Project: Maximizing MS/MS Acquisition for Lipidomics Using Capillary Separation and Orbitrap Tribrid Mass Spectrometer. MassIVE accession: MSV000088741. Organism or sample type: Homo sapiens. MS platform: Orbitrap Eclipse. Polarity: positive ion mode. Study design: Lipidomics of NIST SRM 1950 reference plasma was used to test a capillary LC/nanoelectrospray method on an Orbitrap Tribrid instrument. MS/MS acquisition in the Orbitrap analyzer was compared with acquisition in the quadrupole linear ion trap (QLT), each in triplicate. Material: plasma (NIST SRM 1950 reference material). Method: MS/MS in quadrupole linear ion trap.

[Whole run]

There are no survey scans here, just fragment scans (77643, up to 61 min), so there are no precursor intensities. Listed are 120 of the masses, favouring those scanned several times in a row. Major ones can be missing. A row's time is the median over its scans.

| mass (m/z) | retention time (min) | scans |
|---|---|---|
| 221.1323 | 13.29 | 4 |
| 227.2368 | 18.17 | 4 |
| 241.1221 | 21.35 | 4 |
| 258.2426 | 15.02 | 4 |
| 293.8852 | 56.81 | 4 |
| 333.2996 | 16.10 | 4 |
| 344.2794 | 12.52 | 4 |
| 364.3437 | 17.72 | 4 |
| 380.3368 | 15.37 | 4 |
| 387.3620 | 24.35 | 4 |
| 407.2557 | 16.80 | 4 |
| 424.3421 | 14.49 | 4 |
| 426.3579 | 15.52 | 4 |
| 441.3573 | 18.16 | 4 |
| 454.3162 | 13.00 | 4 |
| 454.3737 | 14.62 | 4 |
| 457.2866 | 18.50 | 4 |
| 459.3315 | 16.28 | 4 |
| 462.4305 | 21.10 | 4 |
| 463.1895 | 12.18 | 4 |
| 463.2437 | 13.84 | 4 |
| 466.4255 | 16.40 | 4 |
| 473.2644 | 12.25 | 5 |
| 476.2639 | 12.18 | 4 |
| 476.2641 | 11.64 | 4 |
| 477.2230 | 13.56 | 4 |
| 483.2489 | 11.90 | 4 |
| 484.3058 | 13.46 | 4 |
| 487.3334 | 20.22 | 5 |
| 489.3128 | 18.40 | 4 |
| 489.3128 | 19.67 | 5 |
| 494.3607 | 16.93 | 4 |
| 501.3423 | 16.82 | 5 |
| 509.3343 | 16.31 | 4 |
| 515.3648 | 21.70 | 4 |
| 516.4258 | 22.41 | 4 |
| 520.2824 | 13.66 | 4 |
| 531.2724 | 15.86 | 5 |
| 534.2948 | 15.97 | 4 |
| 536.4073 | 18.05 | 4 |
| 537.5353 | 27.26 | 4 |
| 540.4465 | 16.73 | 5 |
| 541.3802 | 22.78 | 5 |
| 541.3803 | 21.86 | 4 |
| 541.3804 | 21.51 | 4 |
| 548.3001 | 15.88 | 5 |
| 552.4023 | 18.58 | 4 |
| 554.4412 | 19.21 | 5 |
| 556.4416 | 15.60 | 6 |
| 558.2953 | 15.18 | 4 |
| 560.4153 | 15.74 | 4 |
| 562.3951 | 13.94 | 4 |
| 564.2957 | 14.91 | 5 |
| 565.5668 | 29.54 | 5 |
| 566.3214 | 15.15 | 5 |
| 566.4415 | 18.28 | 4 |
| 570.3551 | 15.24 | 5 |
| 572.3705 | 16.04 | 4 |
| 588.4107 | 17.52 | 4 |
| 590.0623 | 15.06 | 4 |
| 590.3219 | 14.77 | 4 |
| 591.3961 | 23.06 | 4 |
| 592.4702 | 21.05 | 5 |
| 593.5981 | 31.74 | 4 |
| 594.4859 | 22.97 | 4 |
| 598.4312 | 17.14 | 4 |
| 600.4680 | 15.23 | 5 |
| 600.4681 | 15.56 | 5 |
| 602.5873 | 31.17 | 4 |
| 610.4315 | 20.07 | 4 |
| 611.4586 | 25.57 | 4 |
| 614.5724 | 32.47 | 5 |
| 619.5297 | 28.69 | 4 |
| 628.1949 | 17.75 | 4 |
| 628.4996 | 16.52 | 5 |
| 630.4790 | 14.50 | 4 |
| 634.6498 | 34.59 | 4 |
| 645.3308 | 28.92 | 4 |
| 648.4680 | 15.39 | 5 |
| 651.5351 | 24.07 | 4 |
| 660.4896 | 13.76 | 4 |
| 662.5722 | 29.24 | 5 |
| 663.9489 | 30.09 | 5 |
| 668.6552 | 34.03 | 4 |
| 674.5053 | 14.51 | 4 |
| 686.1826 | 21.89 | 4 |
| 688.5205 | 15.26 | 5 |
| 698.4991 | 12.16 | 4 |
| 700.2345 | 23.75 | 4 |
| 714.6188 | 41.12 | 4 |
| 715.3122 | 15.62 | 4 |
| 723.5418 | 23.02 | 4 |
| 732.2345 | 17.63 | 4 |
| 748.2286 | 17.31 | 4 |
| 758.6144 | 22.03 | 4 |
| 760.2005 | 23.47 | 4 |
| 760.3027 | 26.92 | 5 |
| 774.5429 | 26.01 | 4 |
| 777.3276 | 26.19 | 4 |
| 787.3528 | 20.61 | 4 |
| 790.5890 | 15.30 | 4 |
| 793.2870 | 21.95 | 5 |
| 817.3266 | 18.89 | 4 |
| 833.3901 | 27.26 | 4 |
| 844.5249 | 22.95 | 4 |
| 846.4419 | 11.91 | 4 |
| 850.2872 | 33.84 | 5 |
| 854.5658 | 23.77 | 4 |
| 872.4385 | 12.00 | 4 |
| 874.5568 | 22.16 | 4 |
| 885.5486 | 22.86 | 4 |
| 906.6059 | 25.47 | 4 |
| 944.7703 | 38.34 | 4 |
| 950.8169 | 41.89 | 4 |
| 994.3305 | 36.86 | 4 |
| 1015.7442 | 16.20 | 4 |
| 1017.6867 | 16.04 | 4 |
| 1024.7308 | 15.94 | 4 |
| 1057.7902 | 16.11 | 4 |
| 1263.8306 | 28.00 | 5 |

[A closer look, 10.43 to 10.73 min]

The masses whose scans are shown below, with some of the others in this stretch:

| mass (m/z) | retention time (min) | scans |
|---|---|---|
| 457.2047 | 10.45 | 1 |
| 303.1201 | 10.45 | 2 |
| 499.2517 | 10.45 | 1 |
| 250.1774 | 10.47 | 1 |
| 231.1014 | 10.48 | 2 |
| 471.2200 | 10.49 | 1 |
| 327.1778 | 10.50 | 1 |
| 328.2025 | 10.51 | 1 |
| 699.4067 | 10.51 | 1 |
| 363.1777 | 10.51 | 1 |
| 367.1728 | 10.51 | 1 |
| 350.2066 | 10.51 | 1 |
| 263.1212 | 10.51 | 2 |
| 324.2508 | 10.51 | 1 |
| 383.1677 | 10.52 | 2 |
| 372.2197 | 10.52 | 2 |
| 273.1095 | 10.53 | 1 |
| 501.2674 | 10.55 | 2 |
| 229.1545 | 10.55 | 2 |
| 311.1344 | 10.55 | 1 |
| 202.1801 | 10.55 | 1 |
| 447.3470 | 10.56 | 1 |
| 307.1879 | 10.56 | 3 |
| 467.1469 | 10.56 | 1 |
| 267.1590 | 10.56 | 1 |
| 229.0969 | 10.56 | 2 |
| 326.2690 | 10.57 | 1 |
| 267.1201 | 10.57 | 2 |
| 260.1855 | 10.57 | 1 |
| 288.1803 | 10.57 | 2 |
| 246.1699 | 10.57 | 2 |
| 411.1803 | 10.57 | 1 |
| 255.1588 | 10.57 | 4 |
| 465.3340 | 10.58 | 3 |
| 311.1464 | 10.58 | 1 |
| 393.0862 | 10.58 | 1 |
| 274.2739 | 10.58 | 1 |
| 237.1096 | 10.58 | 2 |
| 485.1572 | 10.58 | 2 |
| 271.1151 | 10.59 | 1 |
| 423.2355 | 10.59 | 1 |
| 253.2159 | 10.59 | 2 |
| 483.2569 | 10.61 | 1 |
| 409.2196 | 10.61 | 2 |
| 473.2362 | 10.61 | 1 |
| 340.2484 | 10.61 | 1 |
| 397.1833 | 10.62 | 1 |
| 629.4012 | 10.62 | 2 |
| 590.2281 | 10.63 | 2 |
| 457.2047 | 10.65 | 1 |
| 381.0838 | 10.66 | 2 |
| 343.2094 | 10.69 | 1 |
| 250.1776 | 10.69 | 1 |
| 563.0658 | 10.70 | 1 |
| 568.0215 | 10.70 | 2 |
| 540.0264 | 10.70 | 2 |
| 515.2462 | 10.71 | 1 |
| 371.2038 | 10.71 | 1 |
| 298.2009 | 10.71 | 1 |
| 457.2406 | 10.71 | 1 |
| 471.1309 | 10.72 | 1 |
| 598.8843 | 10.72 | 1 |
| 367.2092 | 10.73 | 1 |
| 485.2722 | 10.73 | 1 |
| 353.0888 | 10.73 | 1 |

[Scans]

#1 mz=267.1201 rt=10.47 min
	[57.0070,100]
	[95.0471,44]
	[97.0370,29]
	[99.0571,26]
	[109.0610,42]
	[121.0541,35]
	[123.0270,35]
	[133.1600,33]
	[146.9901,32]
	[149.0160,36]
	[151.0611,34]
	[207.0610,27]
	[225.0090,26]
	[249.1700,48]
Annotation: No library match. No formula scored well.

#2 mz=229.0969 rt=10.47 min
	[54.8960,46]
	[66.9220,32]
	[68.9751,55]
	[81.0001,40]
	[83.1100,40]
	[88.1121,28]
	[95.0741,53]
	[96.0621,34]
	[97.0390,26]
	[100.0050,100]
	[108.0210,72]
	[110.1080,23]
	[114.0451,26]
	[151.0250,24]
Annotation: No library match. No formula scored well.

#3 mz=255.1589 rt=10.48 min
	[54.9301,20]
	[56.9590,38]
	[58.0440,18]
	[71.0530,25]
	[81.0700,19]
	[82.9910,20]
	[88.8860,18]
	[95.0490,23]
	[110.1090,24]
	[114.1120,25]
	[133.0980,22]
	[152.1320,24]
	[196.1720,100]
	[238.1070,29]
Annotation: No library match. No formula scored well.

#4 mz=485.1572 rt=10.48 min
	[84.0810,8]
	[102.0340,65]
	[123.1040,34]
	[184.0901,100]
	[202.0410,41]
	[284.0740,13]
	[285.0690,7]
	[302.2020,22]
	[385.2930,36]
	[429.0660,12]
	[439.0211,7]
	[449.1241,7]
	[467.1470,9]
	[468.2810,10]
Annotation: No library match. No formula scored well.

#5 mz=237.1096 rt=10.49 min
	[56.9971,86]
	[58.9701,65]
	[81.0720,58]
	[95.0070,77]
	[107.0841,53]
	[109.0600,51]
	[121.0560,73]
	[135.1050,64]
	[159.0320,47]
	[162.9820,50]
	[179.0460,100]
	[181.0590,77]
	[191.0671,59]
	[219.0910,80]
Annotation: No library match. No formula scored well. Losses from the precursor: C2H6O to 191.0671.

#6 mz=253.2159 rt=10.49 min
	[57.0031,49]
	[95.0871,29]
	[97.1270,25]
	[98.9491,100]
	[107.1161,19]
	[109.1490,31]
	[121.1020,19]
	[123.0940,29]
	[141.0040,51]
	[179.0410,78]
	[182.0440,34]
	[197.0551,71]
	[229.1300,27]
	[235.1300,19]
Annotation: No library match. No formula scored well.

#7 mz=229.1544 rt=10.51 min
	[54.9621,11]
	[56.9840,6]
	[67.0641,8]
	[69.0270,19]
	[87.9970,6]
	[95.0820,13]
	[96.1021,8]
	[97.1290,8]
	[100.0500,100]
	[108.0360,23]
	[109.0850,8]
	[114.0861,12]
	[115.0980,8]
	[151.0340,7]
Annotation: Tentative composition C11H21N2O3+. A better scan would help confirm this. Much of the strong signal is not assigned to this ion.

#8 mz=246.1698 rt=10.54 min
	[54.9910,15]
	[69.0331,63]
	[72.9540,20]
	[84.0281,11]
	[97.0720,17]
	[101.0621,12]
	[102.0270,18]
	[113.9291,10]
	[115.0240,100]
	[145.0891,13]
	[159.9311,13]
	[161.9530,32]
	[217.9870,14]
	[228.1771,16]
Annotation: Tentative composition C12H24NO4+. Much of the strong signal is not assigned to this ion.

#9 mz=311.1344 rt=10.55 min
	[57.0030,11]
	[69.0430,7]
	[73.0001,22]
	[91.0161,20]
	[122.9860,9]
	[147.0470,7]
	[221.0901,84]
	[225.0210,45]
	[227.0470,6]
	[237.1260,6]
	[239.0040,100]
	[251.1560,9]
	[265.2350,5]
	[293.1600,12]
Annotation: Reads as siloxane background ion. A better scan would help confirm this. (p = 0.93)

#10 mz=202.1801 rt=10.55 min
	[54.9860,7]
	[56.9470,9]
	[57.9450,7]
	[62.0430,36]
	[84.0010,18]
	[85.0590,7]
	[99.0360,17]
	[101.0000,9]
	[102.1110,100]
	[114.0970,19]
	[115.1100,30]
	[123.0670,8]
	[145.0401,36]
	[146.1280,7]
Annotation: Tentative composition C11H24NO2+. Much of the strong signal is not assigned to this ion.

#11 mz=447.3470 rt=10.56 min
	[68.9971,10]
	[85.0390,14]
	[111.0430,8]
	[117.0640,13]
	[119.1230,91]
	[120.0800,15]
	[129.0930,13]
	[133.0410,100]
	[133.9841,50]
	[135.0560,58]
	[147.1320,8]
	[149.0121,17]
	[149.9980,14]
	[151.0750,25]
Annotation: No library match. No formula scored well.

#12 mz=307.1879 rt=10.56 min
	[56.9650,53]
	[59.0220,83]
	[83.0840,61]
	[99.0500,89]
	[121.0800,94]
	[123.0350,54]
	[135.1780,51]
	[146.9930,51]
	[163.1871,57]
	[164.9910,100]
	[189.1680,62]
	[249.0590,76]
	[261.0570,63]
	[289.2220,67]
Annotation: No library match. No formula scored well.

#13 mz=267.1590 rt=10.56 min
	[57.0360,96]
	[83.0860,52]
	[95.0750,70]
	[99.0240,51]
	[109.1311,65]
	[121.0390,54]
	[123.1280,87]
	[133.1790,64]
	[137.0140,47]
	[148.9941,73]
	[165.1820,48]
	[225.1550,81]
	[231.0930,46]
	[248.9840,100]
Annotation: Tentative composition C15H23O4+. Much of the strong signal is not assigned to this ion.

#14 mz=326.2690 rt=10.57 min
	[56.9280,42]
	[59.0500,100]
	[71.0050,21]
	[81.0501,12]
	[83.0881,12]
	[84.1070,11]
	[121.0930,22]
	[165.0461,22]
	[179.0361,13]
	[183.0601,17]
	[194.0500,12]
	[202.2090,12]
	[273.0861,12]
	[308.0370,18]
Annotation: Tentative composition C19H36NO3+.

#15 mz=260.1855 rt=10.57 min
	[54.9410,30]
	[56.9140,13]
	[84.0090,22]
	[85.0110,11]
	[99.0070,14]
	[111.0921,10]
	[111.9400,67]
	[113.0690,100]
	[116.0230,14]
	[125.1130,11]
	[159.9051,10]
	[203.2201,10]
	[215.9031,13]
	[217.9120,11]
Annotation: Tentative composition C13H26NO4+.

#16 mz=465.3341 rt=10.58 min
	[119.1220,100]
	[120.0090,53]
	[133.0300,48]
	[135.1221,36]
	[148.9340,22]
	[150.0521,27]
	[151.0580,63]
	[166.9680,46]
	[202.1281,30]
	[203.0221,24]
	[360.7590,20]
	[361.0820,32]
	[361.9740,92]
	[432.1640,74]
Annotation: Tentative composition C26H50KO4+. This ion alone may not settle the call. Much of the strong signal is not assigned to this ion.

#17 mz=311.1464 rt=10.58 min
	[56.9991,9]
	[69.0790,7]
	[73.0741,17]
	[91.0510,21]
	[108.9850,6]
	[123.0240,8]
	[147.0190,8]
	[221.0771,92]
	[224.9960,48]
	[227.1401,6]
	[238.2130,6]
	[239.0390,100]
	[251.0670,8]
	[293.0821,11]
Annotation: Tentative composition C14H24NaO6+. Much of the strong signal is not assigned to this ion.

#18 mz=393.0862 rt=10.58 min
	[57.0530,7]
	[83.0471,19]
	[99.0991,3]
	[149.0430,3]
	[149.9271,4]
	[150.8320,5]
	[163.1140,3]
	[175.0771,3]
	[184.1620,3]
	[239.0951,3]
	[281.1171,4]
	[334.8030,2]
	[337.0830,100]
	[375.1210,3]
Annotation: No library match. Candidate ion formulas, none certain: C16H17N4O6S+ 0.14.

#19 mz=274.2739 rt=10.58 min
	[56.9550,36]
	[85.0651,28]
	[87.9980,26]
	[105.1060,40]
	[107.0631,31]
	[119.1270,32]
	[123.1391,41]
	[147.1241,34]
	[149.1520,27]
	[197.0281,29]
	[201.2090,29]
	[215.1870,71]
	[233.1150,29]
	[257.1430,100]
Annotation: Tentative composition C16H36NO2+. Much of the strong signal is not assigned to this ion.

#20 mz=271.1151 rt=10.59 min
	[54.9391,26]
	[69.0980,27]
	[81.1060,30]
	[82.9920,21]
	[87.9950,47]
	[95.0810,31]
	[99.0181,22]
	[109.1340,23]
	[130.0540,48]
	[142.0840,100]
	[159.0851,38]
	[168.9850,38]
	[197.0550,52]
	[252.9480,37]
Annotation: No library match. No formula scored well.

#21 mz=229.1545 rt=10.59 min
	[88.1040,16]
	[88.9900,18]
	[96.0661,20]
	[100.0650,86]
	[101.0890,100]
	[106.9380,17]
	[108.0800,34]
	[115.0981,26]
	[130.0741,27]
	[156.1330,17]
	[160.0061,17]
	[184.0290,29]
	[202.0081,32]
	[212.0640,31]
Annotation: Tentative composition C11H21N2O3+. A better scan would help confirm this. Much of the strong signal is not assigned to this ion.

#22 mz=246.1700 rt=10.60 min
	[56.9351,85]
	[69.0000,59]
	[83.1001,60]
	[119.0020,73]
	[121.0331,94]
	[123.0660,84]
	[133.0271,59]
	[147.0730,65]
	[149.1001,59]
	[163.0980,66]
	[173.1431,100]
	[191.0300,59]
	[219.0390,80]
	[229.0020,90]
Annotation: Tentative composition C12H24NO4+. Much of the strong signal is not assigned to this ion.

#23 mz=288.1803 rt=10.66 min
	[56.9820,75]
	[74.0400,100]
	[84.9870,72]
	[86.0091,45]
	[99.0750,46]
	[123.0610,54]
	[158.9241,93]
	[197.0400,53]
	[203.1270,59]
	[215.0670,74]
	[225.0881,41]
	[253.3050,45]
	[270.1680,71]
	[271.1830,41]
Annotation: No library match. No formula scored well. Losses from the precursor: H2O to 270.1680.

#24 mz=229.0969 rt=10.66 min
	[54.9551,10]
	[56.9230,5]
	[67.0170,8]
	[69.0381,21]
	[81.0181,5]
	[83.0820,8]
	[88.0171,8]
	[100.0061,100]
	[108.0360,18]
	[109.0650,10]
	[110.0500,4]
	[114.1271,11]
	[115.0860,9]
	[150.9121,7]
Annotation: Tentative composition C13H13N2O2+. (p = 0.66).
Peak formulas, by exact mass:
  67.0170 = C4H3O+
  109.0650 = C7H9O+

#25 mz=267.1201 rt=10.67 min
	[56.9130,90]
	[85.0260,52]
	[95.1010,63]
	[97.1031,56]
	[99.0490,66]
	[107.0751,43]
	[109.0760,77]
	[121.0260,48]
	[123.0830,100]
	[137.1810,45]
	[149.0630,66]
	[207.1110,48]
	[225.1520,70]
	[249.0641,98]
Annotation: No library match. No formula scored well.

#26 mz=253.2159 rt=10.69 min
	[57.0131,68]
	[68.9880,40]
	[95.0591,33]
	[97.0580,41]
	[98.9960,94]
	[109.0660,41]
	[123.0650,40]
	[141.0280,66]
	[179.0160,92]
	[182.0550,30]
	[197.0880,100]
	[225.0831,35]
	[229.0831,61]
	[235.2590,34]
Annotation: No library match. No formula scored well.

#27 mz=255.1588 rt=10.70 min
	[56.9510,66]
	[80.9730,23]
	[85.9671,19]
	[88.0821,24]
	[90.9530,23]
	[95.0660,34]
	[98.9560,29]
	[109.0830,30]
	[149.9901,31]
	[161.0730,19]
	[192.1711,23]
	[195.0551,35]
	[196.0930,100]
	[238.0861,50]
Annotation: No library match. No formula scored well.

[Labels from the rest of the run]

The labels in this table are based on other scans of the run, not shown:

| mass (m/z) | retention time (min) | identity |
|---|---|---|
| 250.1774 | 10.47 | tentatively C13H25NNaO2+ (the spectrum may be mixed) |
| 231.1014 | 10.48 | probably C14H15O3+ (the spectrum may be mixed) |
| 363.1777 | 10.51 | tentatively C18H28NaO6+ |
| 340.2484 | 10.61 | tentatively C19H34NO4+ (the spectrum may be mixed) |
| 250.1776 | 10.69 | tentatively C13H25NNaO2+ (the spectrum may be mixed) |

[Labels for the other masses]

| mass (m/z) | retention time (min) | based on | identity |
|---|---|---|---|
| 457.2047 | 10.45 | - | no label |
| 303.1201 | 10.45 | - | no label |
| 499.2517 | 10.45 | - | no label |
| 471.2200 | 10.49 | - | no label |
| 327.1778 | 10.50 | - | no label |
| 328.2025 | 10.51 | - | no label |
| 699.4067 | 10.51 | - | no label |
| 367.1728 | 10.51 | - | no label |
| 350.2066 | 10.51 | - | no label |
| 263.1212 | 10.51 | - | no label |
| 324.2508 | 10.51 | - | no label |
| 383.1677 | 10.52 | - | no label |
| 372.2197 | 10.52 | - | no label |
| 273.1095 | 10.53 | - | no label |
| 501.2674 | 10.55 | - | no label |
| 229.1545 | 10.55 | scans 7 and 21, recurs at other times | tentatively C11H21N2O3+ (the spectrum may be mixed) (perhaps background, or a peak's tail) |
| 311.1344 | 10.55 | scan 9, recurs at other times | probably a siloxane background ion (perhaps background, or a peak's tail) |
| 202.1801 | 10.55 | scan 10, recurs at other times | tentatively C11H24NO2+ (the spectrum may be mixed) (perhaps background, or a peak's tail) |
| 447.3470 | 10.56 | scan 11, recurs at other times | no label (perhaps background, or a peak's tail) |
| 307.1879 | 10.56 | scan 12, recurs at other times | no label (perhaps background, or a peak's tail) |
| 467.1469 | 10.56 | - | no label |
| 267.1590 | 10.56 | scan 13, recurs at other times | tentatively C15H23O4+ (the spectrum may be mixed) (perhaps background, or a peak's tail) |
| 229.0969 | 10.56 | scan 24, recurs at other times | tentatively C13H13N2O2+ (perhaps background, or a peak's tail) |
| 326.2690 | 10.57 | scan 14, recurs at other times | tentatively C19H36NO3+ (perhaps background, or a peak's tail) |
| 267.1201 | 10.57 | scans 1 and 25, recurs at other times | no label (perhaps background, or a peak's tail) |
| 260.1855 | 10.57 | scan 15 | tentatively C13H26NO4+ |
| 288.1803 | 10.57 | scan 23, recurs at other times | no label (perhaps background, or a peak's tail) |
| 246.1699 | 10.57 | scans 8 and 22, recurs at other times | tentatively C12H24NO4+ (the spectrum may be mixed) (perhaps background, or a peak's tail) |
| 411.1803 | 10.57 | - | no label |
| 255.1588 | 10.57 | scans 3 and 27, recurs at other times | no label (perhaps background, or a peak's tail) |
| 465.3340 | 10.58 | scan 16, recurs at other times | tentatively C26H50KO4+ (the spectrum may be mixed) (perhaps background, or a peak's tail) |
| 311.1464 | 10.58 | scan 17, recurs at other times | tentatively C14H24NaO6+ (the spectrum may be mixed) (perhaps background, or a peak's tail) |
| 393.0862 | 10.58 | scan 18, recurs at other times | no label (perhaps background, or a peak's tail) |
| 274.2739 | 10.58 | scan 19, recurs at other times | tentatively C16H36NO2+ (the spectrum may be mixed) (perhaps background, or a peak's tail) |
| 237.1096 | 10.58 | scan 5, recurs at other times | no label (perhaps background, or a peak's tail) |
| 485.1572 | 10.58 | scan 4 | no label |
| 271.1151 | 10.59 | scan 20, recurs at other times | no label (perhaps background, or a peak's tail) |
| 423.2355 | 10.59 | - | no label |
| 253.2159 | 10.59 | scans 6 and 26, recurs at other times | no label (perhaps background, or a peak's tail) |
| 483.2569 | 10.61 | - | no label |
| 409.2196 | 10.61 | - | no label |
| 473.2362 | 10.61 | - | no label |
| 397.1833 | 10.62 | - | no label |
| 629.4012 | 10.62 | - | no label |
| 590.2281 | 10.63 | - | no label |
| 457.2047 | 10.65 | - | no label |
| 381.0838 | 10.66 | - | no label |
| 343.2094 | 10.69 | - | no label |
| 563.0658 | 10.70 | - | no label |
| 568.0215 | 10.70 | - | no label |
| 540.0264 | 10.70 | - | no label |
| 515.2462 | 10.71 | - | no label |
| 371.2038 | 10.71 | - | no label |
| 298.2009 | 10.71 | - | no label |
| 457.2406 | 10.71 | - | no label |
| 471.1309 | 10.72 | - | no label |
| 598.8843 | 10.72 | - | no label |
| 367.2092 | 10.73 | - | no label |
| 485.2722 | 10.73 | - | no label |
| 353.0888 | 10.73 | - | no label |